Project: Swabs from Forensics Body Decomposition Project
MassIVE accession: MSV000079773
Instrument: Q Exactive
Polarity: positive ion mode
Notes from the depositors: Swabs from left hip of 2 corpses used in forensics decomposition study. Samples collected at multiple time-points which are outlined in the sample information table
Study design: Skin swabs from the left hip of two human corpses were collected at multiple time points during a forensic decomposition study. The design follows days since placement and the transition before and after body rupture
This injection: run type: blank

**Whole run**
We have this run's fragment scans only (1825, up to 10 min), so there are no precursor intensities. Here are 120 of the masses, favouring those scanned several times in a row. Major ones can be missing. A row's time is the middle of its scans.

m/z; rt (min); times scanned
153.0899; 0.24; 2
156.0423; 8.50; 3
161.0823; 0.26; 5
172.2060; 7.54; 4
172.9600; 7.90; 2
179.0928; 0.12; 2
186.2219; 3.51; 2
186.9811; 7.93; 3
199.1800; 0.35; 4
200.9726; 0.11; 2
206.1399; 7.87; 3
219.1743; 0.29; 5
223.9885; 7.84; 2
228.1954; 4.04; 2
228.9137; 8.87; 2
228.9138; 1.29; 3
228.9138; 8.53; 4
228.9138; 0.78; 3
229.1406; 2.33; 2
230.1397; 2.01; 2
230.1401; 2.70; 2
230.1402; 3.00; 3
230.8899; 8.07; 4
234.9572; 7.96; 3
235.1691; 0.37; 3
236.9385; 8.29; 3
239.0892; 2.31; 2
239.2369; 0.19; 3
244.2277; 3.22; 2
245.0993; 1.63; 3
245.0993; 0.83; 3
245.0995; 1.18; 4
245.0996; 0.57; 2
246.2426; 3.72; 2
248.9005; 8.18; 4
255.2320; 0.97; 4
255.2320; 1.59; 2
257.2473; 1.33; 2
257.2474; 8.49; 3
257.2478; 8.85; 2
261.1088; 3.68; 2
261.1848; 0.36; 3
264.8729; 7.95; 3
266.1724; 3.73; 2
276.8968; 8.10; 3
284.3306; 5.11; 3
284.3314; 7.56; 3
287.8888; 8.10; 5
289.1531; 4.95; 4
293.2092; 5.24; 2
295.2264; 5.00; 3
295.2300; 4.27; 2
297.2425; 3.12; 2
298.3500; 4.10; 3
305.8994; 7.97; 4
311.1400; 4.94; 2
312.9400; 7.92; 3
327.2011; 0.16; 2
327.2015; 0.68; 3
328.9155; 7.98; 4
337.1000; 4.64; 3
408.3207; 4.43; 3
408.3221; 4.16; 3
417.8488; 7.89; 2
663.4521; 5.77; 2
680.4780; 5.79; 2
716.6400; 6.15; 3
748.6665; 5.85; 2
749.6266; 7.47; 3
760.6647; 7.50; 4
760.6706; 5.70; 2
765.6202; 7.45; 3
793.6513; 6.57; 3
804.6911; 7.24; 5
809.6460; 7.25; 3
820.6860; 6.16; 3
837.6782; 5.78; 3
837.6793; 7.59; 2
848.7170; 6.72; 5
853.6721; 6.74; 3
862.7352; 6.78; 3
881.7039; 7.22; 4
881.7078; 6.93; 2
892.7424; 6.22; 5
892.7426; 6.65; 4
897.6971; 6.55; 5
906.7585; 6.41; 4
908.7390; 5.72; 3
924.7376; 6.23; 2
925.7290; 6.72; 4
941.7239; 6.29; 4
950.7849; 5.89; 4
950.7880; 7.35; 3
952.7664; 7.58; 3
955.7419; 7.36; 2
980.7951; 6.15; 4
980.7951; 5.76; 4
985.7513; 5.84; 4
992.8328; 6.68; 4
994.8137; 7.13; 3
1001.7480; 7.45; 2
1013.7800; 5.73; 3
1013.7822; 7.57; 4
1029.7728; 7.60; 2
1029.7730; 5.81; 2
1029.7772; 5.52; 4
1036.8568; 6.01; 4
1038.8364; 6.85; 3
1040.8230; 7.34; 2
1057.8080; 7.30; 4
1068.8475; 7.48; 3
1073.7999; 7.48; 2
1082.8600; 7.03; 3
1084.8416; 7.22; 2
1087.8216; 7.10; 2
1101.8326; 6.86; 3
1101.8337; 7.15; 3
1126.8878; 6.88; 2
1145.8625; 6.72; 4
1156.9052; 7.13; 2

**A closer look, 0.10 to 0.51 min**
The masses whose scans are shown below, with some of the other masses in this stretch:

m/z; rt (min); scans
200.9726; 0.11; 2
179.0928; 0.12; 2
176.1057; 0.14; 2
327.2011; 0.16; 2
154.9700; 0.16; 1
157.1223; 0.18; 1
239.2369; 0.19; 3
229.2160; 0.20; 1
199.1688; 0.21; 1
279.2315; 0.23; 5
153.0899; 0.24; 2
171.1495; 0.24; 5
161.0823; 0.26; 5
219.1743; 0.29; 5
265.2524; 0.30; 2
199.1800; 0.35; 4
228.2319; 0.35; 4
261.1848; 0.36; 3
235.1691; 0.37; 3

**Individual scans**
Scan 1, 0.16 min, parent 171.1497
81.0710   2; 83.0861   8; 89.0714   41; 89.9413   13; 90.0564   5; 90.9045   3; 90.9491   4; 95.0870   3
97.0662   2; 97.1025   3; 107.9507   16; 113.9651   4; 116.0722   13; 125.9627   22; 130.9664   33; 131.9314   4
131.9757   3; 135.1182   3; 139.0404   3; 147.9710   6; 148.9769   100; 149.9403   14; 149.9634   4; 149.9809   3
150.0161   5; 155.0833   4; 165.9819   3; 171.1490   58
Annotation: Best ion formula, uncertain: C9H19N2O+. A better scan would help confirm this. Some main peaks are unassigned, so the spectrum may be mixed.

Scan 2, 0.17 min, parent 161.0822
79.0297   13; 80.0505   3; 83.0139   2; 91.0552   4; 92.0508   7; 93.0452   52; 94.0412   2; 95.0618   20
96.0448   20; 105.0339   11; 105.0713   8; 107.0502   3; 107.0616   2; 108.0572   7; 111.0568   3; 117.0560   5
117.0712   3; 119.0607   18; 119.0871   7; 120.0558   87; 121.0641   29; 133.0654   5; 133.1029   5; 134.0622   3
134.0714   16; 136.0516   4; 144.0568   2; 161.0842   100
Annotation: Neutral losses: HCN to 134.0714. Tentative formulas, best first: C8H9N4+ 0.83. Under C8H9N4+: peaks explained: 134.0714 C7H8N3+, 120.0558 C6H6N3+, 119.0607 C7H7N2+, 108.0572 C5H6N3+, 95.0618 C5H7N2+, 93.0452 C5H5N2+, 92.0508 C6H6N+, 79.0297 C4H3N2+.

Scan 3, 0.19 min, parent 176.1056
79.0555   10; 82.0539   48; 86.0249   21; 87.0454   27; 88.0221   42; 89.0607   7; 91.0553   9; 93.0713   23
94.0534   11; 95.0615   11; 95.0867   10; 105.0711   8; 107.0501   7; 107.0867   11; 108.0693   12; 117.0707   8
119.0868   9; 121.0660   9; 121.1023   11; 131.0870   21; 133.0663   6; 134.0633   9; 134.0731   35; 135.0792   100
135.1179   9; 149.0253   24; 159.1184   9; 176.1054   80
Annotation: Best ion formula, uncertain: C9H15NNaO+. This ion alone may not settle the call.

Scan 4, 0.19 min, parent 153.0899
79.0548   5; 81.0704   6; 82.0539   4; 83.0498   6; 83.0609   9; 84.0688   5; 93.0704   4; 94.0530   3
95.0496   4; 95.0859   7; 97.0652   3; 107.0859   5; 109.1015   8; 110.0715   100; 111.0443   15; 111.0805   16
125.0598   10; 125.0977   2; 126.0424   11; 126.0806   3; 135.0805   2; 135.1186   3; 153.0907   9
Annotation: C9H13O2+; most likely C9H12O2 as [M+H]+. No structure assigned.

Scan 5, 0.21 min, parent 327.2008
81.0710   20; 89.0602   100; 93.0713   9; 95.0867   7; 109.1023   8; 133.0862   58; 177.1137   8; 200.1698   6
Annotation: [M+H]+ of C14H30O8, probably heptaethylene glycol, OCCOCCOCCOCCOCCOCCOCCO. (p = 0.84).
Structure candidates for C14H30O8 [M+H]+, most likely first:
  heptaethylene glycol, OCCOCCOCCOCCOCCOCCOCCO (0.84)
  none of these (0.16)
Peak assignments:
  81.0710 C6H9+
  89.0602 C4H9O2+ (piece *CCOCCO)
  93.0713 C7H9+
  95.0867 C7H11+
  109.1023 C8H13+
  133.0862 C6H13O3+ (piece *CCOCCOCCO)
  177.1137 C8H17O4+ (piece *CCOCCOCCOCCO)

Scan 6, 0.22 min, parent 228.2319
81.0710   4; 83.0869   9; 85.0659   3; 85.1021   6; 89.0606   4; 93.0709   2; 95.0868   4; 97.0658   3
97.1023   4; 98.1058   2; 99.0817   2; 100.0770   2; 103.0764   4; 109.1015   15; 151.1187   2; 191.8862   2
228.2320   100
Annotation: Best ion formula, uncertain: C14H30NO+. (p = 0.79).
Structure candidates for C14H29NO [M+H]+, most likely first:
  NN-Dimethyllauramide, CCCCCCCCCCCC(=O)N(C)C (0.07)
  Tetradecanamide, CCCCCCCCCCCCCC(N)=O (0.04)
  none of these (0.89)
Peak assignments:
  81.0710 C6H9+
  83.0869 C6H11+
  85.0659 C5H9O+
  85.1021 C6H13+
  93.0709 C7H9+
  95.0868 C7H11+
  97.0658 C6H9O+
  97.1023 C7H13+
  99.0817 C6H11O+
  100.0770 C5H10NO+
  109.1015 C8H13+
  228.2320 C14H30NO+ (precursor)

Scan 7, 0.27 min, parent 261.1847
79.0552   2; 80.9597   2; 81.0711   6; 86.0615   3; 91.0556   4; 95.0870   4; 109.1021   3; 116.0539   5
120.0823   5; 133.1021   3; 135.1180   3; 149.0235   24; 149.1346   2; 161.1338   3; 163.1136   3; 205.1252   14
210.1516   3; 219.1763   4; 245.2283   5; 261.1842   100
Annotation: Neutral losses: C2H2O to 219.1763. Small ions: 161.1338 C12H17+, 135.1180 C10H15+, 133.1021 C10H13+, 109.1021 C8H13+, 95.0870 C7H11+, 91.0556 C7H7+, 81.0711 C6H9+, 79.0552 C6H7+.

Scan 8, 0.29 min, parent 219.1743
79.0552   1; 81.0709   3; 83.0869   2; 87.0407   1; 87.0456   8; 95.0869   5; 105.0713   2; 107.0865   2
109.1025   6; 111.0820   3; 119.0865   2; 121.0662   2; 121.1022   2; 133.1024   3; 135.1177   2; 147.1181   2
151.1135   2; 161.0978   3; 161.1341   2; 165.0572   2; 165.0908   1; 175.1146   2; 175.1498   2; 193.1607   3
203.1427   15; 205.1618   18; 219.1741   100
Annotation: The ion is C15H23O+. (p = 0.93).
Peak assignments:
  79.0552 C6H7+
  81.0709 C6H9+
  83.0869 C6H11+
  95.0869 C7H11+
  105.0713 C8H9+
  107.0865 C8H11+
  109.1025 C8H13+
  111.0820 C7H11O+
  119.0865 C9H11+
  121.0662 C8H9O+ loss of C7H14
  121.1022 C9H13+ loss of C6H10O
  133.1024 C10H13+ loss of C5H10O
  135.1177 C10H15+ loss of C5H8O
  147.1181 C11H15+ loss of C4H8O
  161.0978 C11H13O+ loss of C4H10
  161.1341 C12H17+ loss of C3H6O
  175.1498 C13H19+ loss of C2H4O
  193.1607 C13H21O+ loss of C2H2
  203.1427 C14H19O+ loss of CH4
  219.1741 C15H23O+ (precursor)

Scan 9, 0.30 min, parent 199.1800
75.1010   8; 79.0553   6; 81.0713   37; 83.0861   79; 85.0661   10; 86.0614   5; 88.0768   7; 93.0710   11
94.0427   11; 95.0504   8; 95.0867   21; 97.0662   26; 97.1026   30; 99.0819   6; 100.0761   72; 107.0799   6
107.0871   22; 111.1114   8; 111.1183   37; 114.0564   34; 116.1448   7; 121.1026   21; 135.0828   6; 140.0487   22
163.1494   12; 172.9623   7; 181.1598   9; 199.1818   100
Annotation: Best ion formula, uncertain: C11H23N2O+. The call may need more than this one scan. (p = 0.59).
Structure candidates for C11H22N2O [M+H]+, most likely first:
  Cycluron, CN(C)C(=O)NC1CCCCCCC1 (0.13)
  none of these (0.87)
Peak assignments:
  79.0553 C6H7+
  81.0713 C6H9+
  83.0861 C6H11+
  85.0661 C5H9O+
  86.0614 C4H8NO+
  88.0768 C4H10NO+
  93.0710 C7H9+
  95.0504 C6H7O+
  95.0867 C7H11+
  97.0662 C6H9O+
  97.1026 C7H13+
  99.0819 C6H11O+
  100.0761 C5H10NO+ loss of C6H13N
  107.0871 C8H11+
  111.1183 C8H15+ loss of C3H8N2O
  116.1448 C7H18N+ loss of C4H5NO
  121.1026 C9H13+
  199.1818 C11H23N2O+ (precursor)

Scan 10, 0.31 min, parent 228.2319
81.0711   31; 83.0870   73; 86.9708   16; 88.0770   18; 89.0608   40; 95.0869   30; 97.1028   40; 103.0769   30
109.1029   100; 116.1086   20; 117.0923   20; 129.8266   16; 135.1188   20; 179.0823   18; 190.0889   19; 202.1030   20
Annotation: Small ions: 116.1086 C6H14NO+, 97.1028 C7H13+, 88.0770 C4H10NO+, 83.0870 C6H11+.

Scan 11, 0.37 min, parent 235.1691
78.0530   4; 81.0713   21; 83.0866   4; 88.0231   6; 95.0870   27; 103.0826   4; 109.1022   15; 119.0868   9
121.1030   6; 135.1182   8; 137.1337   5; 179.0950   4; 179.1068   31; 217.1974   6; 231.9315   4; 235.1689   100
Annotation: Tentatively 3,5-Ditert-butyl-4-hydroxybenzaldehyde, CC(C)(C)c1cc(C=O)cc(C(C)(C)C)c1O (C15H22O2, [M+H]+). (p = 0.65).
Structure candidates for C15H22O2 [M+H]+, most likely first:
  3,5-Ditert-butyl-4-hydroxybenzaldehyde, CC(C)(C)c1cc(C=O)cc(C(C)(C)C)c1O (0.65)
  3,5-Di-tert-butylsalicylaldehyde, CC(C)(C)c1cc(C=O)c(O)c(C(C)(C)C)c1 (0.07)
  none of these (0.28)
Peak assignments:
  81.0713 C6H9+
  83.0866 C6H11+
  95.0870 C7H11+
  109.1022 C8H13+
  119.0868 C9H11+
  135.1182 C10H15+
  137.1337 C10H17+ loss of C5H6O2
  179.1068 C11H15O2+ loss of C4H8
  235.1689 C15H23O2+ (precursor)

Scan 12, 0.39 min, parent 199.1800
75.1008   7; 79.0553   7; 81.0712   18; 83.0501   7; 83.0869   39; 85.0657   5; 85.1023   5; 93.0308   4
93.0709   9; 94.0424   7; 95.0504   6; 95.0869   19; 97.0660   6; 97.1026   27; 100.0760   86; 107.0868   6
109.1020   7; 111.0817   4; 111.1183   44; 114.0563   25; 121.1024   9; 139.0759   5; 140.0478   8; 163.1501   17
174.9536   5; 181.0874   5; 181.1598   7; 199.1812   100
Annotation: Best ion formula, uncertain: C11H23N2O+. The call may need more than this one scan. (p = 0.56).
Structure candidates for C11H22N2O [M+H]+, most likely first:
  Cycluron, CN(C)C(=O)NC1CCCCCCC1 (0.13)
  none of these (0.87)
Peak assignments:
  79.0553 C6H7+
  81.0712 C6H9+
  83.0501 C5H7O+
  83.0869 C6H11+
  85.0657 C5H9O+
  85.1023 C6H13+
  93.0709 C7H9+
  95.0504 C6H7O+
  95.0869 C7H11+
  97.0660 C6H9O+
  97.1026 C7H13+
  100.0760 C5H10NO+ loss of C6H13N
  107.0868 C8H11+
  109.1020 C8H13+ loss of C3H10N2O
  111.0817 C7H11O+ loss of C4H12N2
  111.1183 C8H15+ loss of C3H8N2O
  121.1024 C9H13+
  199.1812 C11H23N2O+ (precursor)

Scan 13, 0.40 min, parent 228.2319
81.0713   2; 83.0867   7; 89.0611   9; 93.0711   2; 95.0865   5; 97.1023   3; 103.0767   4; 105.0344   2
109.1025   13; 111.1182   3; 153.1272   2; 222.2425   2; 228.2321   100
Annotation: Best ion formula, uncertain: C14H30NO+. (p = 0.79).
Peak assignments:
  81.0713 C6H9+
  83.0867 C6H11+
  93.0711 C7H9+
  95.0865 C7H11+
  97.1023 C7H13+
  109.1025 C8H13+
  111.1182 C8H15+
  228.2321 C14H30NO+ (precursor)

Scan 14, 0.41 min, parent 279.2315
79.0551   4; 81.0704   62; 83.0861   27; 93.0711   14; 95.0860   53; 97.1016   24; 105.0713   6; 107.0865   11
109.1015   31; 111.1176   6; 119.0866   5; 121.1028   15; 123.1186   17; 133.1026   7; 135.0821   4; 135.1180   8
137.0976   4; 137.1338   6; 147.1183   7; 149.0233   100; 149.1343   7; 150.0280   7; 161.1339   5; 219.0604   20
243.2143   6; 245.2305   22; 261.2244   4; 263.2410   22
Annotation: The ion is C18H31O2+. (p = 1.00).
Peak assignments:
  79.0551 C6H7+
  81.0704 C6H9+
  83.0861 C6H11+
  93.0711 C7H9+
  95.0860 C7H11+
  97.1016 C7H13+
  105.0713 C8H9+
  107.0865 C8H11+
  109.1015 C8H13+
  111.1176 C8H15+
  119.0866 C9H11+
  121.1028 C9H13+
  133.1026 C10H13+
  135.0821 C9H11O+
  135.1180 C10H15+
  137.0976 C9H13O+
  137.1338 C10H17+
  147.1183 C11H15+
  161.1339 C12H17+

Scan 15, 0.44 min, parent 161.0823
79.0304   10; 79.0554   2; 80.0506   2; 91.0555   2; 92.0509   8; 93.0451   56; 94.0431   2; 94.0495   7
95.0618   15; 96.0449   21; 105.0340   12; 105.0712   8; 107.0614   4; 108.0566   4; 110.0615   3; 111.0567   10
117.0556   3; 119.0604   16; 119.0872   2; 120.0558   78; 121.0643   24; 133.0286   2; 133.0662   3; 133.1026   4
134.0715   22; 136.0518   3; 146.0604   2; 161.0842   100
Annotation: Neutral losses: HCN to 134.0715. Tentative formulas, best first: C8H9N4+ 0.86. Under C8H9N4+: fragments: 134.0715 C7H8N3+, 120.0558 C6H6N3+, 119.0604 C7H7N2+, 108.0566 C5H6N3+, 107.0614 C6H7N2+, 95.0618 C5H7N2+, 93.0451 C5H5N2+, 92.0509 C6H6N+, 79.0304 C4H3N2+.

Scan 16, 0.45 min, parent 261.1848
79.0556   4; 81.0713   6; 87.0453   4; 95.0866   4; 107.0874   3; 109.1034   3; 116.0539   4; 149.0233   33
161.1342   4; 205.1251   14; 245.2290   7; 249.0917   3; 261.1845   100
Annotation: Small ions: 161.1342 C12H17+, 95.0866 C7H11+, 87.0453 C4H7O2+, 81.0713 C6H9+, 79.0556 C6H7+.

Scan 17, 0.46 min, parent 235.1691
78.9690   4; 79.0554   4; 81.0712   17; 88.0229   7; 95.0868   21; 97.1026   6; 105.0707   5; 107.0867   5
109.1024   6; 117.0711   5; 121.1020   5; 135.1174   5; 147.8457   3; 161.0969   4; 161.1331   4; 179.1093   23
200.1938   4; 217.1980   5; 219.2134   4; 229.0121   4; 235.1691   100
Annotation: The ion is C15H23O2+. A better scan would help confirm this. (p = 0.96).
Peak assignments:
  79.0554 C6H7+
  81.0712 C6H9+
  95.0868 C7H11+
  97.1026 C7H13+
  105.0707 C8H9+
  107.0867 C8H11+
  109.1024 C8H13+
  117.0711 C9H9+
  121.1020 C9H13+
  135.1174 C10H15+
  161.0969 C11H13O+ loss of C4H10O
  161.1331 C12H17+ loss of C3H6O2
  235.1691 C15H23O2+ (precursor)

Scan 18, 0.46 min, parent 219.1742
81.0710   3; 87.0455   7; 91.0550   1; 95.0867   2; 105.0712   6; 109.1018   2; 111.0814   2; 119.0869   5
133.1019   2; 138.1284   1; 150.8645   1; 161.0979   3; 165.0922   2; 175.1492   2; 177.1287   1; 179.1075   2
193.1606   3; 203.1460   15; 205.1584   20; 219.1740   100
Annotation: Best ion formula, uncertain: C15H23O+. (p = 0.88).
Structure candidates for C15H24O2 [M+H-H2O]+, most likely first:
  3,5-Di-tert-butyl-4-hydroxybenzyl alcohol, CC(C)(C)c1cc(CO)cc(C(C)(C)C)c1O (0.50)
  2,6-di-tert-butyl-4-methoxyphenol, COc1cc(C(C)(C)C)c(O)c(C(C)(C)C)c1 (0.07)
  2,5-Di-tert-butyl-4-methoxyphenol, COc1cc(C(C)(C)C)c(O)cc1C(C)(C)C (0.03)
  none of these (0.40)
Peak assignments:
  81.0710 C6H9+
  91.0550 C7H7+
  95.0867 C7H11+
  105.0712 C8H9+
  109.1018 C8H13+
  111.0814 C7H11O+
  119.0869 C9H11+
  133.1019 C10H13+ loss of C5H10O
  175.1492 C13H19+ loss of C2H4O
  177.1287 C12H17O+ loss of C3H6
  193.1606 C13H21O+ loss of C2H2
  205.1584 C14H21O+ loss of CH2
  219.1740 C15H23O+ (precursor)

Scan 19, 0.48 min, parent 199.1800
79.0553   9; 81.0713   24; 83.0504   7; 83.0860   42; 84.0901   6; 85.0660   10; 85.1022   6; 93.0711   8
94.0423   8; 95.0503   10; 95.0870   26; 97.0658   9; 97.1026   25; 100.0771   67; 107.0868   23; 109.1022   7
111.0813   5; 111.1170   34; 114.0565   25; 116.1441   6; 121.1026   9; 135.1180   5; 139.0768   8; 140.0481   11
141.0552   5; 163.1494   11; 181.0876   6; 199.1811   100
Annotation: Best ion formula, uncertain: C11H23N2O+. The call may need more than this one scan. (p = 0.62).
Structure candidates for C11H22N2O [M+H]+, most likely first:
  Cycluron, CN(C)C(=O)NC1CCCCCCC1 (0.13)
  none of these (0.87)
Peak assignments:
  79.0553 C6H7+
  81.0713 C6H9+
  83.0504 C5H7O+
  83.0860 C6H11+
  85.0660 C5H9O+
  85.1022 C6H13+
  93.0711 C7H9+
  95.0503 C6H7O+
  95.0870 C7H11+
  97.0658 C6H9O+
  97.1026 C7H13+
  100.0771 C5H10NO+ loss of C6H13N
  107.0868 C8H11+
  109.1022 C8H13+ loss of C3H10N2O
  111.0813 C7H11O+ loss of C4H12N2
  111.1170 C8H15+ loss of C3H8N2O
  116.1441 C7H18N+ loss of C4H5NO
  121.1026 C9H13+
  135.1180 C10H15+
  199.1811 C11H23N2O+ (precursor)

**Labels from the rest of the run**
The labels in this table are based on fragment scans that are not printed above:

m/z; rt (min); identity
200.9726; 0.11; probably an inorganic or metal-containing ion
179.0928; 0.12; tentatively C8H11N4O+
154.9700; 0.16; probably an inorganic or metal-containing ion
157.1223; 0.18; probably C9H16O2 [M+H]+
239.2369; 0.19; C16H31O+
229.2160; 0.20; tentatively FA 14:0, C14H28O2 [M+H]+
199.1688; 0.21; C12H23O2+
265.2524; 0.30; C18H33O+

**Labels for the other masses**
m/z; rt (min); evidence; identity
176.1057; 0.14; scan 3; tentatively C9H15NNaO+
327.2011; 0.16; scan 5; likely heptaethylene glycol, C14H30O8 [M+H]+, usually a lab contaminant
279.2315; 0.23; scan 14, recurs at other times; C18H31O2+ (perhaps background, or a peak's tail)
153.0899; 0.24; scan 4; probably C9H12O2 [M+H]+
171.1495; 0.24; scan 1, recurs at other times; tentatively C9H19N2O+ (the spectrum may be mixed) (perhaps background, or a peak's tail)
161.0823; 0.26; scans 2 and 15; no label
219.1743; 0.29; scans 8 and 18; C15H23O+
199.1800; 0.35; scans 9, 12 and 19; tentatively C11H23N2O+
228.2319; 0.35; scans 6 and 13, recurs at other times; tentatively C14H30NO+ (perhaps background, or a peak's tail)
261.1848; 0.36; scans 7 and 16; no label
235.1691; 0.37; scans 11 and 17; tentatively 3,5-Ditert-butyl-4-hydroxybenzaldehyde, C15H22O2 [M+H]+, usually a lab contaminant